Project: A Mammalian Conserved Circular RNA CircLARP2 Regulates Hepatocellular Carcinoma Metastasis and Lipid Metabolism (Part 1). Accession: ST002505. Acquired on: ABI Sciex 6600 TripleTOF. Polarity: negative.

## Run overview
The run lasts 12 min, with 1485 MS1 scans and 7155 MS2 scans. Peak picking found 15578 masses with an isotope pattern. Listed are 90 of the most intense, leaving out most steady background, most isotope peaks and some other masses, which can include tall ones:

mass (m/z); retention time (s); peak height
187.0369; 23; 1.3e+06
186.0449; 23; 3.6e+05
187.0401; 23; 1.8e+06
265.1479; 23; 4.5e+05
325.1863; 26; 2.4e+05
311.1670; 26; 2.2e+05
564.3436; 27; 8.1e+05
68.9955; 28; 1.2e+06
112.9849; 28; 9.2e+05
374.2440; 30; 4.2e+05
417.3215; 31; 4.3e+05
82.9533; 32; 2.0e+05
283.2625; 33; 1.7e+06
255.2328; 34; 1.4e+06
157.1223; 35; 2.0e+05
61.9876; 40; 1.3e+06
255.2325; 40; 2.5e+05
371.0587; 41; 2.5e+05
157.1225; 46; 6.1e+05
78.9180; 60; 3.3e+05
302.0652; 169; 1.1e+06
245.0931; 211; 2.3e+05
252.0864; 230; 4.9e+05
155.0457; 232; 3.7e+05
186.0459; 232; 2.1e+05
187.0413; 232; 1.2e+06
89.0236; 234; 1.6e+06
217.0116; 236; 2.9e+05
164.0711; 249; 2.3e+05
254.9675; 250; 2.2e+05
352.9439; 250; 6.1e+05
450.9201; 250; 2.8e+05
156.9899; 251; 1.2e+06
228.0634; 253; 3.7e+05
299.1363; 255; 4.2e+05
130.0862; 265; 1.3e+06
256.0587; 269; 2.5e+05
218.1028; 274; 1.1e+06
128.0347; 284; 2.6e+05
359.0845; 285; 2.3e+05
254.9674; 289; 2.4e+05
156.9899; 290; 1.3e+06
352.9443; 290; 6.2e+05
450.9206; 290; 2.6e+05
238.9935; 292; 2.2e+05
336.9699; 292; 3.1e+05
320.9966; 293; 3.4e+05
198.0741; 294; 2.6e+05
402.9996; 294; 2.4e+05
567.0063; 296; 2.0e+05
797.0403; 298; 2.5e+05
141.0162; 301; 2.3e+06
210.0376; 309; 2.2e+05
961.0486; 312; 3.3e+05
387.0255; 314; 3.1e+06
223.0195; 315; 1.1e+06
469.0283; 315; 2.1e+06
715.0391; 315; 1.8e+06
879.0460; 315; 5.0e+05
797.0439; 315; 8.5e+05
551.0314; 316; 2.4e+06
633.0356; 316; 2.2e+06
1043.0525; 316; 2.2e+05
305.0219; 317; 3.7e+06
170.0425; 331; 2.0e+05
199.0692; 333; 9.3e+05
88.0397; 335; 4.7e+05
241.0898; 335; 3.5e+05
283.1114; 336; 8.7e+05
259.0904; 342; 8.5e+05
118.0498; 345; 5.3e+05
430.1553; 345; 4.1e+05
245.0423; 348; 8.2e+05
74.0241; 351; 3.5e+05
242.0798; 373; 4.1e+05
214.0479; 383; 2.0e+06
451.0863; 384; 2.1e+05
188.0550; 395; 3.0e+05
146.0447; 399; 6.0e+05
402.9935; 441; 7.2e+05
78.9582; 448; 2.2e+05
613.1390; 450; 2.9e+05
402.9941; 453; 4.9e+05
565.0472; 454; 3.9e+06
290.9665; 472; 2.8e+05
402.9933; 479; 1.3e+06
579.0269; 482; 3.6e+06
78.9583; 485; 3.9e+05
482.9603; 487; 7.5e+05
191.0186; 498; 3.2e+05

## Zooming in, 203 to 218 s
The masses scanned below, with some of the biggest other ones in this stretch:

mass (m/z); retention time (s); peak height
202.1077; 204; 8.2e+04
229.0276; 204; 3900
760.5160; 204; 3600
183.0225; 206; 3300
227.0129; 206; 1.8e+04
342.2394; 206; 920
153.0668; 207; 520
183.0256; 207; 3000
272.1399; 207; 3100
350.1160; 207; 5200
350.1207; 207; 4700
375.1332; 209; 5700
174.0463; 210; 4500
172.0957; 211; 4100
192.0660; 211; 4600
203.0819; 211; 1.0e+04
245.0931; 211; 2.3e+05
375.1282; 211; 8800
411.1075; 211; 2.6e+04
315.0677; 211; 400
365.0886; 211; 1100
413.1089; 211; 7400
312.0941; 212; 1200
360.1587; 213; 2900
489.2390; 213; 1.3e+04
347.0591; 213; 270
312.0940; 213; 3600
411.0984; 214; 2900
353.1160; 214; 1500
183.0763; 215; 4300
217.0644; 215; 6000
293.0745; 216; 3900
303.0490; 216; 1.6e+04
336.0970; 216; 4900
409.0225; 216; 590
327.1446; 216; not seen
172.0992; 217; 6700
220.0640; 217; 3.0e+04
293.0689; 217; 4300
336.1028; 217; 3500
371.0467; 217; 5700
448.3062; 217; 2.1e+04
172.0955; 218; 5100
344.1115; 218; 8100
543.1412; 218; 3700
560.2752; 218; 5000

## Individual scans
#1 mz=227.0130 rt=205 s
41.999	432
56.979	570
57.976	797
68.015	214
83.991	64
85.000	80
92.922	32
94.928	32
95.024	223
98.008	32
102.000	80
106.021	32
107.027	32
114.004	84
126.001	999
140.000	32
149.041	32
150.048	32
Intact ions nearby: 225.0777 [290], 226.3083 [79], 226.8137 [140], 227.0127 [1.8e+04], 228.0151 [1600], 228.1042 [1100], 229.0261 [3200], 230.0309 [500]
Likely formula C8H8N2O4S ([M-H]-, ion C8H7N2O4S-). Estimated probability 0.93. Class: Carboxylic acids and derivatives.
Peak assignments:
  41.999 CNO-
  56.979 C2HS-
  57.976 CNS-
  68.015 C3H2NO-
  83.991 C3H2NS-
  126.001 C5H4NOS-

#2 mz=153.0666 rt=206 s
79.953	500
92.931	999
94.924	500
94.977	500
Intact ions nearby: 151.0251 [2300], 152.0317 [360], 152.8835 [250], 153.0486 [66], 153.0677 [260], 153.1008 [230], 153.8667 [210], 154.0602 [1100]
Best ion formula, uncertain: C7H9N2O2-. Much of the strong signal is not assigned to this ion. The spectrum may be mixed.

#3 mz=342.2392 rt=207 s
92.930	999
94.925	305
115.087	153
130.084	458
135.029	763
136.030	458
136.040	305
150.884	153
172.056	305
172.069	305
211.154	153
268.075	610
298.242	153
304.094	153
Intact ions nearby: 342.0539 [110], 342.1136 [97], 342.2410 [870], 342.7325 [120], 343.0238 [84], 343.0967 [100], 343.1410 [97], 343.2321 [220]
Ion formula C17H32N3O4-; adduct and structure open. A better scan would help confirm this. Much of the strong signal is not assigned to this ion.

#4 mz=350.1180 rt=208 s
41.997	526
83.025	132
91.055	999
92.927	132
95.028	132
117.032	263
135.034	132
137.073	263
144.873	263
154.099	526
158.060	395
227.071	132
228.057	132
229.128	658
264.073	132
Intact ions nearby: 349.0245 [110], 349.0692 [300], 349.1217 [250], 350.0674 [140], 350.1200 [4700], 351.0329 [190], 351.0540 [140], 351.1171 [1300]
By mass alone: 91.055 C7H7-, 83.025 C3H3N2O-.

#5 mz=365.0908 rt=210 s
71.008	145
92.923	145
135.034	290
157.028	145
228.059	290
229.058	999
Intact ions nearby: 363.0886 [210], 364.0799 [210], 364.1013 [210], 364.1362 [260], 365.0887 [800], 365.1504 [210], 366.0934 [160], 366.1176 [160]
Ranked ion formulas (unconfirmed): C15H17N4O5S- 0.11.

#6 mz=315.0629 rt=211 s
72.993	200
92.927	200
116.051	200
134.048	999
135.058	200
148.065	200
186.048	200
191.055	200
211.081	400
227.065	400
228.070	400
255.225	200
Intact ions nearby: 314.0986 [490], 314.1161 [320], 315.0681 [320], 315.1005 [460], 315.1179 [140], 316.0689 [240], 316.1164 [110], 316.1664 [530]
By mass alone: 116.051 C8H6N-, 72.993 C2HO3-.

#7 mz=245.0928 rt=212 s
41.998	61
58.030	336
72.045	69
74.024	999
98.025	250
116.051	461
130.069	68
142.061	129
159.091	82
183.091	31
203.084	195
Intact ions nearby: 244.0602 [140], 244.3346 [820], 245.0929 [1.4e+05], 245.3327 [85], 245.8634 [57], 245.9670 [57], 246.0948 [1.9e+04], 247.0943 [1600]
N-Acetyltryptophan, C13H14N2O3, [M-H]-, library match (level 2). SMILES CC(O)=NC(Cc1c[nH]c2ccccc12)C(=O)O. Compound class: Carboxylic acids and derivatives.
Peak assignments:
  58.030 C2H4NO-
  72.045 C3H6NO-
  74.024 C2H4NO2- glycinate
  98.025 C4H4NO2-
  116.051 C8H6N- (*c1c[nH]c2ccccc12)

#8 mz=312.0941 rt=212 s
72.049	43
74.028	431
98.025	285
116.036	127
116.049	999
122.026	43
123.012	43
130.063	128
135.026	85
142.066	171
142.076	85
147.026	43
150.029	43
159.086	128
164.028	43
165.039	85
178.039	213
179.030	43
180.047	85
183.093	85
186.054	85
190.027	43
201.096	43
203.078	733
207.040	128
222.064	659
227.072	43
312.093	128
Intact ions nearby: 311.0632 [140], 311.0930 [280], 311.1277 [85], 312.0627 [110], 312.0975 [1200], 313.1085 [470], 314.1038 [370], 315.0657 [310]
Likely formula C11H15N5O6 ([M-H]-, ion C11H14N5O6-). A better scan would help confirm this. Estimated probability 0.88.
Candidates for C11H15N5O6 [M-H]-, with the chance of each:
  COc1nc2c(=O)[nH]c(N)nc2n1C1OC(CO)C(O)C1O: 10%
  Cn1c(=O)n(C2OC(CO)C(O)C2O)c2nc(N)[nH]c(=O)c21: 7%
  other: 83%
Peak assignments:
  98.025 C4H4NO2-
  116.036 C4H6NO3-
  116.049 C8H6N-
  178.039 C8H6N2O3-•
  179.030 C4H7N2O6-
  203.078 C6H11N4O4-
  207.040 C9H7N2O4-
  312.093 C11H14N5O6- precursor

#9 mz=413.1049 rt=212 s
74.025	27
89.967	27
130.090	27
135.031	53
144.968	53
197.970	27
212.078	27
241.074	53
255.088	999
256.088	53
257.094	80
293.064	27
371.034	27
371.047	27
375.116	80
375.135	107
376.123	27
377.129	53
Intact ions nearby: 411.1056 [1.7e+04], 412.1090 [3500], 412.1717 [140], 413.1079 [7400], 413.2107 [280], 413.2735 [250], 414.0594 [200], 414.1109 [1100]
Tentatively Riboflavin, Cc1cc2nc3c(=O)[nH]c(=O)nc-3n(CC(O)C(O)C(O)CO)c2cc1C (C17H20N4O6, [M+Cl]-). Estimated probability 0.63. Class: Pteridines and derivatives. What was isolated is the M+2 isotope of that ion.

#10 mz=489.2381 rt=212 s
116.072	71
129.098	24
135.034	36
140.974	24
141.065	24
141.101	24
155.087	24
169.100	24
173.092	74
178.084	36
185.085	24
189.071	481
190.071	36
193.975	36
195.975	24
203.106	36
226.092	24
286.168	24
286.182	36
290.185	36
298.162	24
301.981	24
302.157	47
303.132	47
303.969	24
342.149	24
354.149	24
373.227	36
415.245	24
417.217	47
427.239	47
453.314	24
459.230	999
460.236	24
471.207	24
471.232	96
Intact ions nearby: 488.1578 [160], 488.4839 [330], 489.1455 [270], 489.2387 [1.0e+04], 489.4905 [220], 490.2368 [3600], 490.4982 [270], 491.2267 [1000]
By mass alone: 116.072 C5H10NO2-. Ranked ion formulas (unconfirmed): C21H37N4O7S- 0.11.

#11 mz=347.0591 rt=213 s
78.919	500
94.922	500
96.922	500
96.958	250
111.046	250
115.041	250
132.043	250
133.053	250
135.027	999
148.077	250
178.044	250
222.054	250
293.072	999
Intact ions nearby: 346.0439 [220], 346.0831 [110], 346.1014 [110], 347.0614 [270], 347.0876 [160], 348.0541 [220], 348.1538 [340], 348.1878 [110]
By mass alone: 115.041 C5H7O3-, 111.046 C6H7O2-. The spectrum may be mixed.

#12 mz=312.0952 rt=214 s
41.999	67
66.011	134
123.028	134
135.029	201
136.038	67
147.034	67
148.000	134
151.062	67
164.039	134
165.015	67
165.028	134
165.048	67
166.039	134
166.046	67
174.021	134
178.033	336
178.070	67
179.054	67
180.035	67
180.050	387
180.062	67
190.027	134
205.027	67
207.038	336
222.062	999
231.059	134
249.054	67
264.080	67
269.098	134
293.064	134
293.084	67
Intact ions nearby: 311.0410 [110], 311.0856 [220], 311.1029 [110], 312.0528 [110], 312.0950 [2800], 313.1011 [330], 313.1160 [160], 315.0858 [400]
Likely formula C11H15N5O6 ([M-H]-, ion C11H14N5O6-). A better scan would help confirm this. Estimated probability 0.90.
Candidates for C11H15N5O6 [M-H]-, with the chance of each:
  COc1nc2c(=O)[nH]c(N)nc2n1C1OC(CO)C(O)C1O: 12%
  Cn1c(=O)n(C2OC(CO)C(O)C2O)c2nc(N)[nH]c(=O)c21: 7%
  other: 81%
Peak assignments:
  41.999 CNO-
  66.011 C4H2O-•
  135.029 C4H7O5-
  151.062 C6H7N4O-
  165.015 C3H5N2O6-
  166.039 C7H6N2O3-•
  166.046 C3H8N3O5-
  180.050 C5H10NO6-
  180.062 C4H10N3O5-
  207.038 C4H7N4O6-
  222.062 C8H8N5O3- loss of C3H6O3
  231.059 C6H9N5O5-•

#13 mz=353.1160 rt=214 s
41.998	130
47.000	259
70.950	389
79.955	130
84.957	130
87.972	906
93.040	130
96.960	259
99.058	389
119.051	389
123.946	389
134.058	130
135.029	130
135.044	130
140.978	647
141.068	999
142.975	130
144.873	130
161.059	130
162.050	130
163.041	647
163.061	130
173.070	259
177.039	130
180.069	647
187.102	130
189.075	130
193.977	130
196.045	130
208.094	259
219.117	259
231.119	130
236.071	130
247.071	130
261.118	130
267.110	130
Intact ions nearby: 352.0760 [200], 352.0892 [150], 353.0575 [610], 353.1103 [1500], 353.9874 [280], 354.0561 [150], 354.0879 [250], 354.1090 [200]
Best ion formula, uncertain: C16H21N2O5S-.

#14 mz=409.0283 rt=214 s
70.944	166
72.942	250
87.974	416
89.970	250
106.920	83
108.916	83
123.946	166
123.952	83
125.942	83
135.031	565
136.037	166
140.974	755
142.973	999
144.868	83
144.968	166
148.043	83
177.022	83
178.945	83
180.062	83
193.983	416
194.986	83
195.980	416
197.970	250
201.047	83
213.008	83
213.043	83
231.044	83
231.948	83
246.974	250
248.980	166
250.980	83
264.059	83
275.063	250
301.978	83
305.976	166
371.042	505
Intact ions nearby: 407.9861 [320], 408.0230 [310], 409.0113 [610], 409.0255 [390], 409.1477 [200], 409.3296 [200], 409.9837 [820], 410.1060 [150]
Reads as inorganic or metal-containing ion. Estimated probability 0.80. The spectrum may be mixed.

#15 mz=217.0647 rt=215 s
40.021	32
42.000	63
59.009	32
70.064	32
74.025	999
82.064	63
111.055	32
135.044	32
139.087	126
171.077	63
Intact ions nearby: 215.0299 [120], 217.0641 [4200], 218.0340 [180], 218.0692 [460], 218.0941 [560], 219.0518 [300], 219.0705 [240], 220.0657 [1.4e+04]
Likely formula C8H14N2O3S ([M-H]-, ion C8H13N2O3S-). Estimated probability 0.95. Class: Carboxylic acids and derivatives.
Candidates for C8H14N2O3S [M-H]-, with the chance of each:
  CC1(C)SCNC1C(=O)NCC(=O)O (in silico): 15%
  other: 85%
Peak assignments:
  74.025 C2H4NO2-
  139.087 C7H11N2O- loss of CH2O2S
  171.077 C7H11N2O3- loss of CH2S

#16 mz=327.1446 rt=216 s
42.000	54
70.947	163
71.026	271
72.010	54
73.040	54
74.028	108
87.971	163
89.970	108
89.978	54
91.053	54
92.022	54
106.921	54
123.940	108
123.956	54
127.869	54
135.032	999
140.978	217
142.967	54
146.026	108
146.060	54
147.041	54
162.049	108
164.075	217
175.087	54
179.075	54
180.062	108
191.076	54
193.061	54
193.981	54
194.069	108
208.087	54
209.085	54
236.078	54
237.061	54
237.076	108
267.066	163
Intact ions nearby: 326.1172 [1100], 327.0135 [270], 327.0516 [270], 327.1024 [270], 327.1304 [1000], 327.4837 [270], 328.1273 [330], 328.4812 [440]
By mass alone: 73.040 C2H5N2O-, 72.010 C2H2NO2-, 71.026 C2H3N2O-.

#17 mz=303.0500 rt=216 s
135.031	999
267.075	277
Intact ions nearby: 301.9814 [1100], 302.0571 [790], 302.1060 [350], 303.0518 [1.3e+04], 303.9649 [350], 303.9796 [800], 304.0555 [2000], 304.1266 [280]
[M+Cl]- of C10H12N4O5; a weak lead is Inosine, O=c1nc[nH]c2c1ncn2C1OC(CO)C(O)C1O or something close to it. Estimated probability 0.63.
Candidates for C10H12N4O5 [M+Cl]-, with the chance of each:
  Inosine, O=c1nc[nH]c2c1ncn2C1OC(CO)C(O)C1O: 33%
  Allopurinol riboside, OCC1OC(n2ncc3c(O)ncnc32)C(O)C1O: 5%
  other: 62%

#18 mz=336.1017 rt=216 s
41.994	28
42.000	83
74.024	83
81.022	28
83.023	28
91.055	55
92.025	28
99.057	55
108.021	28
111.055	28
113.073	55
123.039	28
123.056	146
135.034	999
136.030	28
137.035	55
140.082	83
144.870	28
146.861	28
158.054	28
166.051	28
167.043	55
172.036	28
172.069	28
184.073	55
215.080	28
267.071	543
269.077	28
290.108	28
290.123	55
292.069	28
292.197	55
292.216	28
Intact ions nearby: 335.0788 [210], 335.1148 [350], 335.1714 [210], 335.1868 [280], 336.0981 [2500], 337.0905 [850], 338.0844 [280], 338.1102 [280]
By mass alone: 99.057 C4H7N2O-, 91.055 C7H7-, 74.024 C2H4NO2-.

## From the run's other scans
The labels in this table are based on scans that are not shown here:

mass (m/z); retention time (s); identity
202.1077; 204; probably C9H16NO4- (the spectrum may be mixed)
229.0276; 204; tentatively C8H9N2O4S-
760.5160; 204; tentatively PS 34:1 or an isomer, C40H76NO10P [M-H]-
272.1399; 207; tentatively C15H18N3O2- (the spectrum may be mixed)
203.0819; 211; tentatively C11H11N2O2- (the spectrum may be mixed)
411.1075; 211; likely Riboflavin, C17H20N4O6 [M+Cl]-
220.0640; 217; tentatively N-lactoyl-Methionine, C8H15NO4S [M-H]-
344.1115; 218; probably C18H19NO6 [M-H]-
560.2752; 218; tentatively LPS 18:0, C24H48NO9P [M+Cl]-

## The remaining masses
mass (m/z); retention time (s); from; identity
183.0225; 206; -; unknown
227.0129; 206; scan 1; probably C8H8N2O4S [M-H]-
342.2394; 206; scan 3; probably C17H32N3O4- (the spectrum may be mixed)
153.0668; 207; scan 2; tentatively C7H9N2O2- (the spectrum may be mixed)
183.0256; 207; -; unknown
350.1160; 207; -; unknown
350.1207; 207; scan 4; unknown
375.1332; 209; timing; probably [M-H]- of the molecule that gives 411.1075 (likely Riboflavin)
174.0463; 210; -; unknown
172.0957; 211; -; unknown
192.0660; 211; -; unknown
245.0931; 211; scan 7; putatively N-Acetyltryptophan, C13H14N2O3 [M-H]-
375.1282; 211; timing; probably [M-H]- of the molecule that gives 411.1075 (likely Riboflavin)
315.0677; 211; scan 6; unknown
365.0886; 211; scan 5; unknown
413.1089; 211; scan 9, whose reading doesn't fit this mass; unknown
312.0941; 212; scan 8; probably C11H15N5O6 [M-H]-
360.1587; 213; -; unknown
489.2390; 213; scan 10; unknown
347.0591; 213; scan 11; unknown
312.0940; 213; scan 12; probably C11H15N5O6 [M-H]-
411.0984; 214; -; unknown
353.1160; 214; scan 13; tentatively C16H21N2O5S-
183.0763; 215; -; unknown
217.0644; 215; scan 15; probably C8H14N2O3S [M-H]-
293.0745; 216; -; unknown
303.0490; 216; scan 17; tentatively Inosine or an isomer, C10H12N4O5 [M+Cl]-
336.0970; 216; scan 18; unknown
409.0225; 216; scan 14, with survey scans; probably an isotope peak of 407.0237
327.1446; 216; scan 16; unknown
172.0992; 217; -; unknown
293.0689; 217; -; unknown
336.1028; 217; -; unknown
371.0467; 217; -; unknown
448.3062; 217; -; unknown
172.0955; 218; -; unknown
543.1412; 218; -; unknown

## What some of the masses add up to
- At 211 s, 3 masses probably come from one molecule, likely Riboflavin (C17H20N4O6): 411.1075 [M+Cl]-, 375.1282 [M-H]- and 375.1332 [M-H]-.